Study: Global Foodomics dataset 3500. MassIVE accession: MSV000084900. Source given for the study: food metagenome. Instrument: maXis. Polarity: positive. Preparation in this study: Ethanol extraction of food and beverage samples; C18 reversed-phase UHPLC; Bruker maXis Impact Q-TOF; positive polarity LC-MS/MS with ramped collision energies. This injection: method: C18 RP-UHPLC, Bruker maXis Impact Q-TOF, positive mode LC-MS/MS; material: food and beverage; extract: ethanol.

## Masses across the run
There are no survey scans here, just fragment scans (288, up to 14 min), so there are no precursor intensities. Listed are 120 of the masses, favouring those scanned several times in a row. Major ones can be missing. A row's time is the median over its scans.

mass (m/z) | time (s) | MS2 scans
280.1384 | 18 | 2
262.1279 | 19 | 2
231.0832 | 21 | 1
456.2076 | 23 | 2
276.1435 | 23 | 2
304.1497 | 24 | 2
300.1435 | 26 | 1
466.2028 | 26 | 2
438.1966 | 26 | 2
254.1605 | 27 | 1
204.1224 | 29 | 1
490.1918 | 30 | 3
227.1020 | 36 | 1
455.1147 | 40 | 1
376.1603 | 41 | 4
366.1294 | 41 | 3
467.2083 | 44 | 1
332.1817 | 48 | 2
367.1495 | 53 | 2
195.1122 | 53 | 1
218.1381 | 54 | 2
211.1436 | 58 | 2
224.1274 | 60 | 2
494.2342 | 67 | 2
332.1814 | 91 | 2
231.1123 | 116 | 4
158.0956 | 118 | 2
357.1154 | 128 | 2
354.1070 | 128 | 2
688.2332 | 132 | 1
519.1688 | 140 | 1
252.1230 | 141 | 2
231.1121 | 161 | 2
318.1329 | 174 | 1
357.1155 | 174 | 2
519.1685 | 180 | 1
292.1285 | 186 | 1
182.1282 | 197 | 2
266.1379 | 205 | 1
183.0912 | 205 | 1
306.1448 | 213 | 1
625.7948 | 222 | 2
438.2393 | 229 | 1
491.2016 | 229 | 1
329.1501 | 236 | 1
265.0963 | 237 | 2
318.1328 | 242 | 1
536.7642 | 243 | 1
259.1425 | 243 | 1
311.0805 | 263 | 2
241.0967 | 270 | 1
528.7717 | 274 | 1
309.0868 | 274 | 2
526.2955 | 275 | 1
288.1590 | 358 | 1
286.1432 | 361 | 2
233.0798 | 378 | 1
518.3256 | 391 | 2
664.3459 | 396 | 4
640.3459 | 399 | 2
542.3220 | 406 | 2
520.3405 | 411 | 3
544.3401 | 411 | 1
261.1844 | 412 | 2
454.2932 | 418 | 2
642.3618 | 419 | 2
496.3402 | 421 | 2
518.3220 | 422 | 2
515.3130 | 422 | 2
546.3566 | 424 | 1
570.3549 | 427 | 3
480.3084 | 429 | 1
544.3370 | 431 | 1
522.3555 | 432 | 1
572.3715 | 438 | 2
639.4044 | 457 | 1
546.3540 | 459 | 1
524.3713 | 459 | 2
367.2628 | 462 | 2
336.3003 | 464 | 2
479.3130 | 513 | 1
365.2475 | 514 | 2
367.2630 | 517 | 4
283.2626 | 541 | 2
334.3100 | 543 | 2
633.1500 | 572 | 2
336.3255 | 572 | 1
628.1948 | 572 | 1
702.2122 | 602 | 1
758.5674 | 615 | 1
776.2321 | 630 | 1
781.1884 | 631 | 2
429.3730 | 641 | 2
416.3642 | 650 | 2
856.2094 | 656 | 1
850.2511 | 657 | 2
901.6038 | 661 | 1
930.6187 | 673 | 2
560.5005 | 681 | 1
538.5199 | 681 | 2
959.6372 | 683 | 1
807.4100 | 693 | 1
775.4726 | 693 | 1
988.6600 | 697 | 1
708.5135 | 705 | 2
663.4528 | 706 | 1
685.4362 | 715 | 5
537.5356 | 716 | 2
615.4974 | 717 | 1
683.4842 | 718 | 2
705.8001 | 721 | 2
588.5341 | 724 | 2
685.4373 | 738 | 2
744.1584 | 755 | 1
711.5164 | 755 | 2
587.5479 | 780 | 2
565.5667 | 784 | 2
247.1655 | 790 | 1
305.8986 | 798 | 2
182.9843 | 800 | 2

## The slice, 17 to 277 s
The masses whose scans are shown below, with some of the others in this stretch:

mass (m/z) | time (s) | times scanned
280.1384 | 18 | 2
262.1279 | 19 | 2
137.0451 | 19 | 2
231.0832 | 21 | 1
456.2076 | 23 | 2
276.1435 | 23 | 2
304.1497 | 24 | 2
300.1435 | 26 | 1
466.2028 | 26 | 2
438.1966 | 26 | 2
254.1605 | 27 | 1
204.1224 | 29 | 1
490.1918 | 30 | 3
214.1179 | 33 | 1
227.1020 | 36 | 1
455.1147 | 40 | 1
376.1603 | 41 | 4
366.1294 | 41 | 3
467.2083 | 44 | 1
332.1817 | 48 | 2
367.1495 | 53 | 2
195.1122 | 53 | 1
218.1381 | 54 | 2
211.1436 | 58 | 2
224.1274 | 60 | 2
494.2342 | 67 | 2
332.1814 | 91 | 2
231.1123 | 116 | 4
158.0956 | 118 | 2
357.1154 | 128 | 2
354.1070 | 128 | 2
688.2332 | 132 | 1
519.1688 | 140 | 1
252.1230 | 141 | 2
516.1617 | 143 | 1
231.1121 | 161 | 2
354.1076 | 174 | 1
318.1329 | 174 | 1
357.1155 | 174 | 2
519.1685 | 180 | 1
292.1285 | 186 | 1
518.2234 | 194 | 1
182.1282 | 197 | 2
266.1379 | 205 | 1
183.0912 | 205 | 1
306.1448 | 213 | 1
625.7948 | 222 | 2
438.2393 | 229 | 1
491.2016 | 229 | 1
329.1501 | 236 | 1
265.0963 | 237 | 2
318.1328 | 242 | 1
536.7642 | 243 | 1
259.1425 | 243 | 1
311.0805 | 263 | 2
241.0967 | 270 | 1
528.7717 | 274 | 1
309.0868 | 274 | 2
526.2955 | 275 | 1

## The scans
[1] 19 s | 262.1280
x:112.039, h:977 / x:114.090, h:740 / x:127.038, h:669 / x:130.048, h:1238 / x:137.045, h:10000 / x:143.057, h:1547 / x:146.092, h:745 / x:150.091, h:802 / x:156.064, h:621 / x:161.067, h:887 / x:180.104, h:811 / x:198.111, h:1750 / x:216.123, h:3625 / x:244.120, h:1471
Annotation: Ion formula C11H20NO6+; adduct and structure open. Class: Carboxylic acids and derivatives. A better scan would help confirm this.
Annotated peaks: 112.039 C5H6NO2+; 127.038 C6H7O3+; 137.045 C4H9O5+; 150.091 C9H12NO+; 156.064 C7H10NO3+; 198.111 C10H16NO3+ (CH2O2 + H2O lost); 216.123 C10H18NO4+ (CH2O2 lost)

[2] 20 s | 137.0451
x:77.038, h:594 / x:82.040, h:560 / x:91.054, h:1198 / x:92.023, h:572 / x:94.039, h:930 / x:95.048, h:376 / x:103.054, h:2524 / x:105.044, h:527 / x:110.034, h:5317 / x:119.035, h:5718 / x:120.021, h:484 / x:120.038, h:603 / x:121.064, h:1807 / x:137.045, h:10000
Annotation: Likely Hypoxanthine, Oc1ncnc2nc[nH]c12 (C5H4N4O, [M+H]+).
Annotated peaks: 82.040 C3H4N3+ (C2HNO lost); 94.039 C4H4N3+ (HNCO lost); 110.034 C4H4N3O+ (HCN lost); 119.035 C5H3N4+ (H2O lost); 137.045 precursor
Candidates for C5H4N4O [M+H]+, with the chance of each: Hypoxanthine, Oc1ncnc2nc[nH]c12 (0.82); Allopurinol, Oc1ncnc2n[nH]cc12 (0.05); other (0.13)

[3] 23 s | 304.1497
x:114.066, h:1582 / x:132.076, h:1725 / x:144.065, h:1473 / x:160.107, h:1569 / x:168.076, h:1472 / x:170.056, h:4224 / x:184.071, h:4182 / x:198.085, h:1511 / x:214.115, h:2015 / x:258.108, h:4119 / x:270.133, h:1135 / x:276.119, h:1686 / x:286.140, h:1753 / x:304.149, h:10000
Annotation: Precursor loses C2H4 to 276.119, C2H6O to 258.108. Low-mass fragments fit 160.107 C6H14N3O2+, 144.065 C6H10NO3+.

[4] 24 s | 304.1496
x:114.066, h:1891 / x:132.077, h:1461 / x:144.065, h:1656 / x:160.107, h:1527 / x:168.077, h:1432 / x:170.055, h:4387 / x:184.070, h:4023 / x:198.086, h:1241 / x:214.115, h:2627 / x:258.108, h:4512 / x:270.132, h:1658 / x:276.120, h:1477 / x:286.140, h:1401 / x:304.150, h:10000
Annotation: Precursor loses C2H6O to 258.108. Low-mass fragments fit 144.065 C6H10NO3+.

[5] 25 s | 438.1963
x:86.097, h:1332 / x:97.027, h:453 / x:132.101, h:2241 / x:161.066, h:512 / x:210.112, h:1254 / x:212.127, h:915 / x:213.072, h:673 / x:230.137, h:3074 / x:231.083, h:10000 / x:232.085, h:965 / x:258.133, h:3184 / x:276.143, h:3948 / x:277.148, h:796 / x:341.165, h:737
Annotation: Ion formula C18H32NO11+; adduct and structure open. A better scan would help confirm this.
Annotated peaks: 132.101 C6H14NO2+; 210.112 C11H16NO3+; 212.127 C11H18NO3+; 230.137 C11H20NO4+; 258.133 C12H20NO5+; 276.143 C12H22NO6+

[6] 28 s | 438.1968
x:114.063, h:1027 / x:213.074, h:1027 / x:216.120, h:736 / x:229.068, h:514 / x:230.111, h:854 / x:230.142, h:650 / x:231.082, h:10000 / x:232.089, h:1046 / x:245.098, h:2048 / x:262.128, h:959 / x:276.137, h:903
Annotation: Ion formula probably C18H32NO11+. A better scan would help confirm this.

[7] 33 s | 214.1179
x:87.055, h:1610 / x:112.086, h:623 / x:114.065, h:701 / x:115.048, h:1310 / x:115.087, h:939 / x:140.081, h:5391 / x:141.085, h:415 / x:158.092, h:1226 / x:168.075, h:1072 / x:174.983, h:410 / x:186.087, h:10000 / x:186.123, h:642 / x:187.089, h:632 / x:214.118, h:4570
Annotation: Ion formula probably C9H16N3O3+. A better scan would help confirm this.
Annotated peaks: 87.055 C3H7N2O+; 112.086 C5H10N3+; 114.065 C4H8N3O+; 115.087 C5H11N2O+ (C4H5NO2 lost); 140.081 C6H10N3O+ (C3H6O2 lost); 158.092 C6H12N3O2+ (C3H4O lost); 186.087 C7H12N3O3+ (C2H4 lost); 186.123 C8H16N3O2+ (CO lost); 214.118 precursor

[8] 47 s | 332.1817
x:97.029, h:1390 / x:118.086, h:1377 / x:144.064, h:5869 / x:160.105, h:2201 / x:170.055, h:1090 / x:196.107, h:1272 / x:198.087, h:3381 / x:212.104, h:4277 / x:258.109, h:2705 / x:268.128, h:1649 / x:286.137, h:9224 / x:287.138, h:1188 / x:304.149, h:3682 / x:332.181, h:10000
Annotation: Ion formula probably C14H26N3O6+.
Annotated peaks: 97.029 C5H5O2+; 118.086 C5H12NO2+; 144.064 C6H10NO3+; 170.055 C6H8N3O3+; 196.107 C9H14N3O2+; 198.087 C8H12N3O3+; 212.104 C11H16O4+•; 258.109 C12H18O6+•; 268.128 C12H18N3O4+; 286.137 C12H20N3O5+ (C2H6O lost); 304.149 C12H22N3O6+ (C2H4 lost); 332.181 precursor

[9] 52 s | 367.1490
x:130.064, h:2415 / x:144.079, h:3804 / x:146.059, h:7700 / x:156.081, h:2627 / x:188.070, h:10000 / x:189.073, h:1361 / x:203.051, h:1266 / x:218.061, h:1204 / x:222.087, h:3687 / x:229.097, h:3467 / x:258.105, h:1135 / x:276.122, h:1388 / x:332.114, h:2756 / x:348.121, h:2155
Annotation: Tentatively 1-beta-D-Glucopyranosyl-L-tryptophan, NC(Cc1cn(C2OC(CO)C(O)C(O)C2O)c2ccccc12)C(=O)O (C17H22N2O7, [M+H]+). Class: Nucleoside and nucleotide analogues.
Annotated peaks: 130.064 C9H8N+; 146.059 C9H8NO+; 156.081 C11H10N+; 188.070 C11H10NO2+; 222.087 C12H14O4+•; 229.097 C13H13N2O2+; 276.122 C15H18NO4+ (C2H5NO3 lost)
Candidates for C17H22N2O7 [M+H]+, with the chance of each: 1-beta-D-Glucopyranosyl-L-tryptophan, NC(Cc1cn(C2OC(CO)C(O)C(O)C2O)c2ccccc12)C(=O)O (0.68); Tryptophan 2-C-mannoside, NC(Cc1c(C2OC(CO)C(O)C(O)C2O)[nH]c2ccccc12)C(=O)O (0.09); other (0.23)

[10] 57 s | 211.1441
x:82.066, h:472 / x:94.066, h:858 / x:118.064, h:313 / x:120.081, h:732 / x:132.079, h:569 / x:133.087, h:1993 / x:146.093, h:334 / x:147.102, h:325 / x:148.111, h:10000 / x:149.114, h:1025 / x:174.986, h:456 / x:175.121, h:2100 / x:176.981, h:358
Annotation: Ion formula C11H19N2O2+; adduct and structure open. A better scan would help confirm this.
Annotated peaks: 148.111 C10H14N+ (CH5NO2 lost); 175.121 C11H15N2+ (2 H2O lost)

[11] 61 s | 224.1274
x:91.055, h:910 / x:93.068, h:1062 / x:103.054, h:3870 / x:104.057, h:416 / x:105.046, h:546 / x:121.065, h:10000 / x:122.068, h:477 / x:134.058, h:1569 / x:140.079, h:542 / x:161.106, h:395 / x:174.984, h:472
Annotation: Ion formula probably C12H18NO3+. The call may need more than this one scan.
Annotated peaks: 103.054 C8H7+; 121.065 C8H9O+

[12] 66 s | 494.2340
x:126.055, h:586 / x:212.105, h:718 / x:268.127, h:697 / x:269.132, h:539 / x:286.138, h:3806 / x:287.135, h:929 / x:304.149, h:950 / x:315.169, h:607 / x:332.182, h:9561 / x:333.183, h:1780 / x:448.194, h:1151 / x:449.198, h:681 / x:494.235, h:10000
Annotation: Low-mass fragments fit 126.055 C6H8NO2+. Tentative formulas, best first: C23H37NNaO9+, score 0.13.

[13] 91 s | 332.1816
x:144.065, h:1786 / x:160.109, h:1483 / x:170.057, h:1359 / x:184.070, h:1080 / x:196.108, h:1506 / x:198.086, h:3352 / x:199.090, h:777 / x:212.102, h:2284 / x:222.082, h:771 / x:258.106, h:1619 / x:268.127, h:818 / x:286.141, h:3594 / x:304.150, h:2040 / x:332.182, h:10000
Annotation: Precursor loses C2H4 to 304.150. Low-mass fragments fit 144.065 C6H10NO3+. Tentative formulas, best first: C14H26N3O6+, score 0.26.

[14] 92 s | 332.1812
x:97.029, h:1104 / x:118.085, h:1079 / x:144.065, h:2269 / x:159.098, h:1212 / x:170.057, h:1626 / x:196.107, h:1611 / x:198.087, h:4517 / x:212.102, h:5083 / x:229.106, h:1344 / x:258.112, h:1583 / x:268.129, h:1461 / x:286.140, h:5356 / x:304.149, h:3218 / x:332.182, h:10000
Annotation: Ion formula probably C14H26N3O6+.
Annotated peaks: 97.029 C5H5O2+; 118.085 C5H12NO2+; 144.065 C6H10NO3+; 170.057 C8H10O4+•; 196.107 C9H14N3O2+; 198.087 C8H12N3O3+; 212.102 C9H14N3O3+; 229.106 C11H17O5+; 268.129 C12H18N3O4+; 286.140 C12H20N3O5+ (C2H6O lost); 304.149 C12H22N3O6+ (C2H4 lost); 332.182 precursor

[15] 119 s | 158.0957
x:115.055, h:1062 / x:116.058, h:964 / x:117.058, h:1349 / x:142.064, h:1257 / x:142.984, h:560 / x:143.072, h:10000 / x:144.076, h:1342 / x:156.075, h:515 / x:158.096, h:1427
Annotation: C11H12N+; most likely C11H11N as [M+H]+. No structure assigned. A better scan would help confirm this.
Annotated peaks: 142.064 C10H8N+ (CH4 lost); 143.072 C10H9N+•; 158.096 precursor
Candidates for C11H11N [M+H]+, with the chance of each: 2,6-Dimethylquinoline, Cc1ccc2nc(C)ccc2c1 (0.24); other (0.76)

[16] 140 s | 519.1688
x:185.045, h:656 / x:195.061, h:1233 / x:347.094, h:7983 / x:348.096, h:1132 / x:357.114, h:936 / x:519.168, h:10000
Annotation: Precursor loses C6H10O5 to 357.114, C12H20O10 to 195.061.

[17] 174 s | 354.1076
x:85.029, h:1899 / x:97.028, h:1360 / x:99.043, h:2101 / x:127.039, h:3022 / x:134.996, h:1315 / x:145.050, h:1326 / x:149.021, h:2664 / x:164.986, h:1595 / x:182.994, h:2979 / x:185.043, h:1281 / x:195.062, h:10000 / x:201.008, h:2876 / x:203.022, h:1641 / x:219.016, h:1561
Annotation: Low-mass fragments fit 127.039 C6H7O3+, 97.028 C5H5O2+, 85.029 C4H5O2+.

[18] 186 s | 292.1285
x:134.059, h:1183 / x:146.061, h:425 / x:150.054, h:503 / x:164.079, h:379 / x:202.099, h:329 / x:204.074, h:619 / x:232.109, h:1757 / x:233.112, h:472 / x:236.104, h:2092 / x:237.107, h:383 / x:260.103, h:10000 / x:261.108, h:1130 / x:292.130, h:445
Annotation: Tentative formulas, best first: C14H18N3O4+, score 0.64. If right, neutral C14H17N3O4, [M+H]+. If C14H18N3O4+: fragments: 260.103 C13H14N3O3+, 150.054 C8H8NO2+, 134.059 C8H8NO+.

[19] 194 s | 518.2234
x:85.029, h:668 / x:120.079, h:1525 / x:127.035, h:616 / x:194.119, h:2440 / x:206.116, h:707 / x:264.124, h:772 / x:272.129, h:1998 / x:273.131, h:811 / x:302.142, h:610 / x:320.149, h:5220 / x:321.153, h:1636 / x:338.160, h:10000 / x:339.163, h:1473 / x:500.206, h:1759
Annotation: Ion formula probably C23H36NO12+.
Annotated peaks: 85.029 C4H5O2+; 120.079 C8H10N+; 206.116 C12H16NO2+; 302.142 C10H24NO9+; 320.149 C17H22NO5+; 338.160 C17H24NO6+

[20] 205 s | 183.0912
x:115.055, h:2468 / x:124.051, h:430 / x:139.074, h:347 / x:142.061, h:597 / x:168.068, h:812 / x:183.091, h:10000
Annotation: Tentatively Harman, Cc1nccc2c1[nH]c1ccccc12 (C12H10N2, [M+H]+).
Annotated peaks: 115.055 C9H7+ (C3H4N2 lost); 168.068 C11H8N2+•; 183.091 precursor
Candidates for C12H10N2 [M+H]+, with the chance of each: Harman, Cc1nccc2c1[nH]c1ccccc12 (0.63); Marinoquinoline A, Cc1nc2ccccc2c2cc[nH]c12 (0.05); other (0.32)

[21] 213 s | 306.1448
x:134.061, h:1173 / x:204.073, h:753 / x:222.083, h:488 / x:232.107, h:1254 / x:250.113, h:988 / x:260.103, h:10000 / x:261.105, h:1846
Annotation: C15H20N3O4+; most likely C15H19N3O4 as [M+H]+. No structure assigned.
Annotated peaks: 232.107 C12H14N3O2+ (C3H6O2 lost); 260.103 C13H14N3O3+ (C2H6O lost)

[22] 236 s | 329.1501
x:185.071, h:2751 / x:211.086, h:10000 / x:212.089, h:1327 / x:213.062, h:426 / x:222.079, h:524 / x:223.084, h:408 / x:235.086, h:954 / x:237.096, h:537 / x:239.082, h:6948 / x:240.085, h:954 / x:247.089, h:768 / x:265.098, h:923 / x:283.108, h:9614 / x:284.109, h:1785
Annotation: C18H21N2O4+; most likely C18H20N2O4 as [M+H]+. No structure assigned. Class: Harmala alkaloids.
Annotated peaks: 185.071 C11H9N2O+; 211.086 C13H11N2O+; 235.086 C15H11N2O+; 239.082 C14H11N2O2+ (C4H10O2 lost); 283.108 C16H15N2O3+ (C2H6O lost)
Candidates for C18H20N2O4 [M+H]+, with the chance of each: CCOC(CC(=O)c1nccc2c1[nH]c1ccccc12)C(O)CO (in silico) (0.12); other (0.88)

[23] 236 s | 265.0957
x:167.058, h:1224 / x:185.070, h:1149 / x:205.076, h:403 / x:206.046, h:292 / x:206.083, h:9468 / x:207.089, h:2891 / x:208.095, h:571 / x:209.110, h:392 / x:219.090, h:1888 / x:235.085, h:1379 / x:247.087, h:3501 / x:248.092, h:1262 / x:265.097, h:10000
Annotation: Likely Perlolyrine, OCc1ccc(-c2nccc3c2[nH]c2ccccc23)o1 (C16H12N2O2, [M+H]+).
Annotated peaks: 185.070 C11H9N2O+ (C5H4O lost); 205.076 C14H9N2+ (C2H4O2 lost); 206.083 C14H10N2+•; 219.090 C15H11N2+ (CH2O2 lost); 235.085 C15H11N2O+ (CH2O lost); 247.087 C16H11N2O+ (H2O lost); 265.097 precursor
Candidates for C16H12N2O2 [M+H]+, with the chance of each: Perlolyrine, OCc1ccc(-c2nccc3c2[nH]c2ccccc23)o1 (0.74); other (0.26)

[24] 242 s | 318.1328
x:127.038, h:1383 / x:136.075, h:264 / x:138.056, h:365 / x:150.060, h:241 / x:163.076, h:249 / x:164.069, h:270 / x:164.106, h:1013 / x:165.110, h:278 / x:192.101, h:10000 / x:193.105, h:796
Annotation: C17H20NO5+; most likely C17H19NO5 as [M+H]+. No structure assigned.
Annotated peaks: 127.038 C6H7O3+; 164.106 C10H14NO+; 192.101 C11H14NO2+

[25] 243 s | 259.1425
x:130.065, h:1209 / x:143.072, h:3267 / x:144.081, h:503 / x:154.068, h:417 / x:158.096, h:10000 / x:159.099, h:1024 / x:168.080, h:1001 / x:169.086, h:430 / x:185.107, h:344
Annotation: C15H19N2O2+; most likely C15H18N2O2 as [M+H]+. No structure assigned.
Annotated peaks: 130.065 C9H8N+; 143.072 C10H9N+•; 144.081 C10H10N+; 158.096 C11H12N+; 168.080 C12H10N+ (C3H9NO2 lost)
Candidates for C15H18N2O2 [M+H]+, with the chance of each: CCOC(=O)C1Cc2c([nH]c3ccccc23)C(C)N1 (0.41); CCOC(=O)C1NCc2[nH]c3ccccc3c2C1C (0.10); CCOC(=O)C1Cc2c[nH]c3cccc(c23)C(C)N1 (in silico) (0.03); other (0.46)

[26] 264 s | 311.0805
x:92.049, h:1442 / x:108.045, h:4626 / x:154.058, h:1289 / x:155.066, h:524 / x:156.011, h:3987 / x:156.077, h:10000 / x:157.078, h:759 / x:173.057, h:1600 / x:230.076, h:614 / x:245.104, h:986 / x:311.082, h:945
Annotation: Likely Sulfadimethoxine, COc1cc(NS(=O)(=O)c2ccc(N)cc2)nc(OC)n1 (C12H14N4O4S, [M+H]+). Class: Benzene and substituted derivatives.
Annotated peaks: 92.049 C6H6N+ (piece *c1ccc(N)cc1); 108.045 C6H6NO+; 156.011 C6H6NO2S+ (piece *S(=O)(=O)c1ccc(N)cc1); 156.077 C6H10N3O2+ (piece *Nc1cc(OC)nc(OC)n1); 173.057 C9H7N3O+•; 245.104 C12H13N4O2+ (H2O2S lost); 311.082 precursor
Candidates for C12H14N4O4S [M+H]+, with the chance of each: Sulfadimethoxine, COc1cc(NS(=O)(=O)c2ccc(N)cc2)nc(OC)n1 (0.78); sulphamoprine, COc1cc(OC)nc(NS(=O)(=O)c2ccc(N)cc2)n1 (0.09); Sulfadoxine, COc1ncnc(NS(=O)(=O)c2ccc(N)cc2)c1OC (0.05); other (0.08)

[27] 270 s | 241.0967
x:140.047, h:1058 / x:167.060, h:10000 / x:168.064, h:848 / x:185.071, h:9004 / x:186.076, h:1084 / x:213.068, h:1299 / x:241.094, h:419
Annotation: Tentatively CCOC(=O)c1cc2c(cn1)[nH]c1ccccc12 (C14H12N2O2, [M+H]+). Class: Indoles and derivatives.
Annotated peaks: 167.060 C11H7N2+ (C3H6O2 lost); 185.071 C11H9N2O+ (C3H4O lost); 241.094 precursor
Candidates for C14H12N2O2 [M+H]+, with the chance of each: CCOC(=O)c1cc2c(cn1)[nH]c1ccccc12 (0.70); 1-Ethoxycarbonyl-beta-carboline, CCOC(=O)c1nccc2c1[nH]c1ccccc12 (0.14); other (0.16)

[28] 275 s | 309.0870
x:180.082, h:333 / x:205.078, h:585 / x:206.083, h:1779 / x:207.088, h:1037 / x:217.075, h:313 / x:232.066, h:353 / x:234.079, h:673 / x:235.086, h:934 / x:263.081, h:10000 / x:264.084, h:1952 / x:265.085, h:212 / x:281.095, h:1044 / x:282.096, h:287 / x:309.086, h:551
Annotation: Likely Flazin, O=C(O)c1cc2c([nH]c3ccccc32)c(-c2ccc(CO)o2)n1 (C17H12N2O4, [M+H]+). Class: Harmala alkaloids.
Annotated peaks: 206.083 C14H10N2+•; 235.086 C15H11N2O+ (C2H2O3 lost); 263.081 C16H11N2O2+ (CH2O2 lost); 309.086 precursor
Candidates for C17H12N2O4 [M+H]+, with the chance of each: Flazin, O=C(O)c1cc2c([nH]c3ccccc32)c(-c2ccc(CO)o2)n1 (0.81); other (0.19)

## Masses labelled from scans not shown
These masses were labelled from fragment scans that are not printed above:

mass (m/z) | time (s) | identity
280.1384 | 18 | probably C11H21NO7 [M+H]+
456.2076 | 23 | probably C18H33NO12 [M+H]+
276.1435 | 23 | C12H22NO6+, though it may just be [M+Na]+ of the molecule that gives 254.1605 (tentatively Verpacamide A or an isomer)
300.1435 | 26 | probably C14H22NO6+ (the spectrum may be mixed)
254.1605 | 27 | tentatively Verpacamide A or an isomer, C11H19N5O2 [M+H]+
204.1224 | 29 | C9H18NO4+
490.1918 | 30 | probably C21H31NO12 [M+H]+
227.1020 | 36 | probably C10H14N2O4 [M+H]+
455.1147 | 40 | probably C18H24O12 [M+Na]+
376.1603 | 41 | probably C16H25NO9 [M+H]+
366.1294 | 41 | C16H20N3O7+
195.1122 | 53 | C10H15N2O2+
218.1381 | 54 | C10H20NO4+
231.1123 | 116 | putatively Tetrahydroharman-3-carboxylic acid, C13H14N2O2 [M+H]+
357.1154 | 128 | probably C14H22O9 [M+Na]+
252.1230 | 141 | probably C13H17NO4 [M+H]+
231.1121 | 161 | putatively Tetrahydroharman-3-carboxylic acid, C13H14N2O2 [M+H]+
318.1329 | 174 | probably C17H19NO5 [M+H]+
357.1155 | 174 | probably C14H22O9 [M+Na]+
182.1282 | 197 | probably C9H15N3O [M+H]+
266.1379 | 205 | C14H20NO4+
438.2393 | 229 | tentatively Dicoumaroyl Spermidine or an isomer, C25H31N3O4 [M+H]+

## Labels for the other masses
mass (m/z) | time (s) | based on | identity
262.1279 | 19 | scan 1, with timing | probably [M+H-H2O]+ of the molecule that gives 280.1384 (C11H21NO7)
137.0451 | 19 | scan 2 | likely Hypoxanthine, C5H4N4O [M+H]+
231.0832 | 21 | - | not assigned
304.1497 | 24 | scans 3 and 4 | not assigned
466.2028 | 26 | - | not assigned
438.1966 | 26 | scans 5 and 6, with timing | probably [M+H-H2O]+ of the molecule that gives 456.2076 (C18H33NO12)
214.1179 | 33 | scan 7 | tentatively C9H16N3O3+
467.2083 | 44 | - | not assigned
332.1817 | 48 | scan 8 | tentatively C14H26N3O6+
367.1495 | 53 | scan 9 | tentatively 1-beta-D-Glucopyranosyl-L-tryptophan, C17H22N2O7 [M+H]+
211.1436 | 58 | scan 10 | probably C11H19N2O2+
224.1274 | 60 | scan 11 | tentatively C12H18NO3+
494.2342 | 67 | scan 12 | not assigned
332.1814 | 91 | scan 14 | tentatively C14H26N3O6+
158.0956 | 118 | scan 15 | probably C11H11N [M+H]+
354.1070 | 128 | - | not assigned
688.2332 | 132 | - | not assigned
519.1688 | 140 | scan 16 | not assigned
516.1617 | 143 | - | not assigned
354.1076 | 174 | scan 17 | not assigned
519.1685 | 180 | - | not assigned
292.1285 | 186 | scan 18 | not assigned
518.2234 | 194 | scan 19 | tentatively C23H36NO12+
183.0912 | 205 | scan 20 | tentatively Harman, C12H10N2 [M+H]+
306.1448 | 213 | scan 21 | probably C15H19N3O4 [M+H]+
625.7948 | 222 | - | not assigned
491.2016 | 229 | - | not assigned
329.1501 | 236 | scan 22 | probably C18H20N2O4 [M+H]+
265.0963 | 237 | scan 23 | likely Perlolyrine, C16H12N2O2 [M+H]+
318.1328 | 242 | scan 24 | probably C17H19NO5 [M+H]+
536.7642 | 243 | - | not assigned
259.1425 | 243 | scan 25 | probably C15H18N2O2 [M+H]+
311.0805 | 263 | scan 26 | likely Sulfadimethoxine, C12H14N4O4S [M+H]+, often an added standard
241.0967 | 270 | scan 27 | tentatively CCOC(=O)c1cc2c(cn1)[nH]c1ccccc12, C14H12N2O2 [M+H]+
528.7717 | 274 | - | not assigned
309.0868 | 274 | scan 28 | likely Flazin, C17H12N2O4 [M+H]+
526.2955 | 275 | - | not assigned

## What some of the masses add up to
- At 18 s, 2 masses probably come from one molecule, C11H21NO7: 280.1384 [M+H]+ and 262.1279 [M+H-H2O]+.
- At 23 s, 2 masses probably come from one molecule, C18H33NO12: 456.2076 [M+H]+ and 438.1966 [M+H-H2O]+.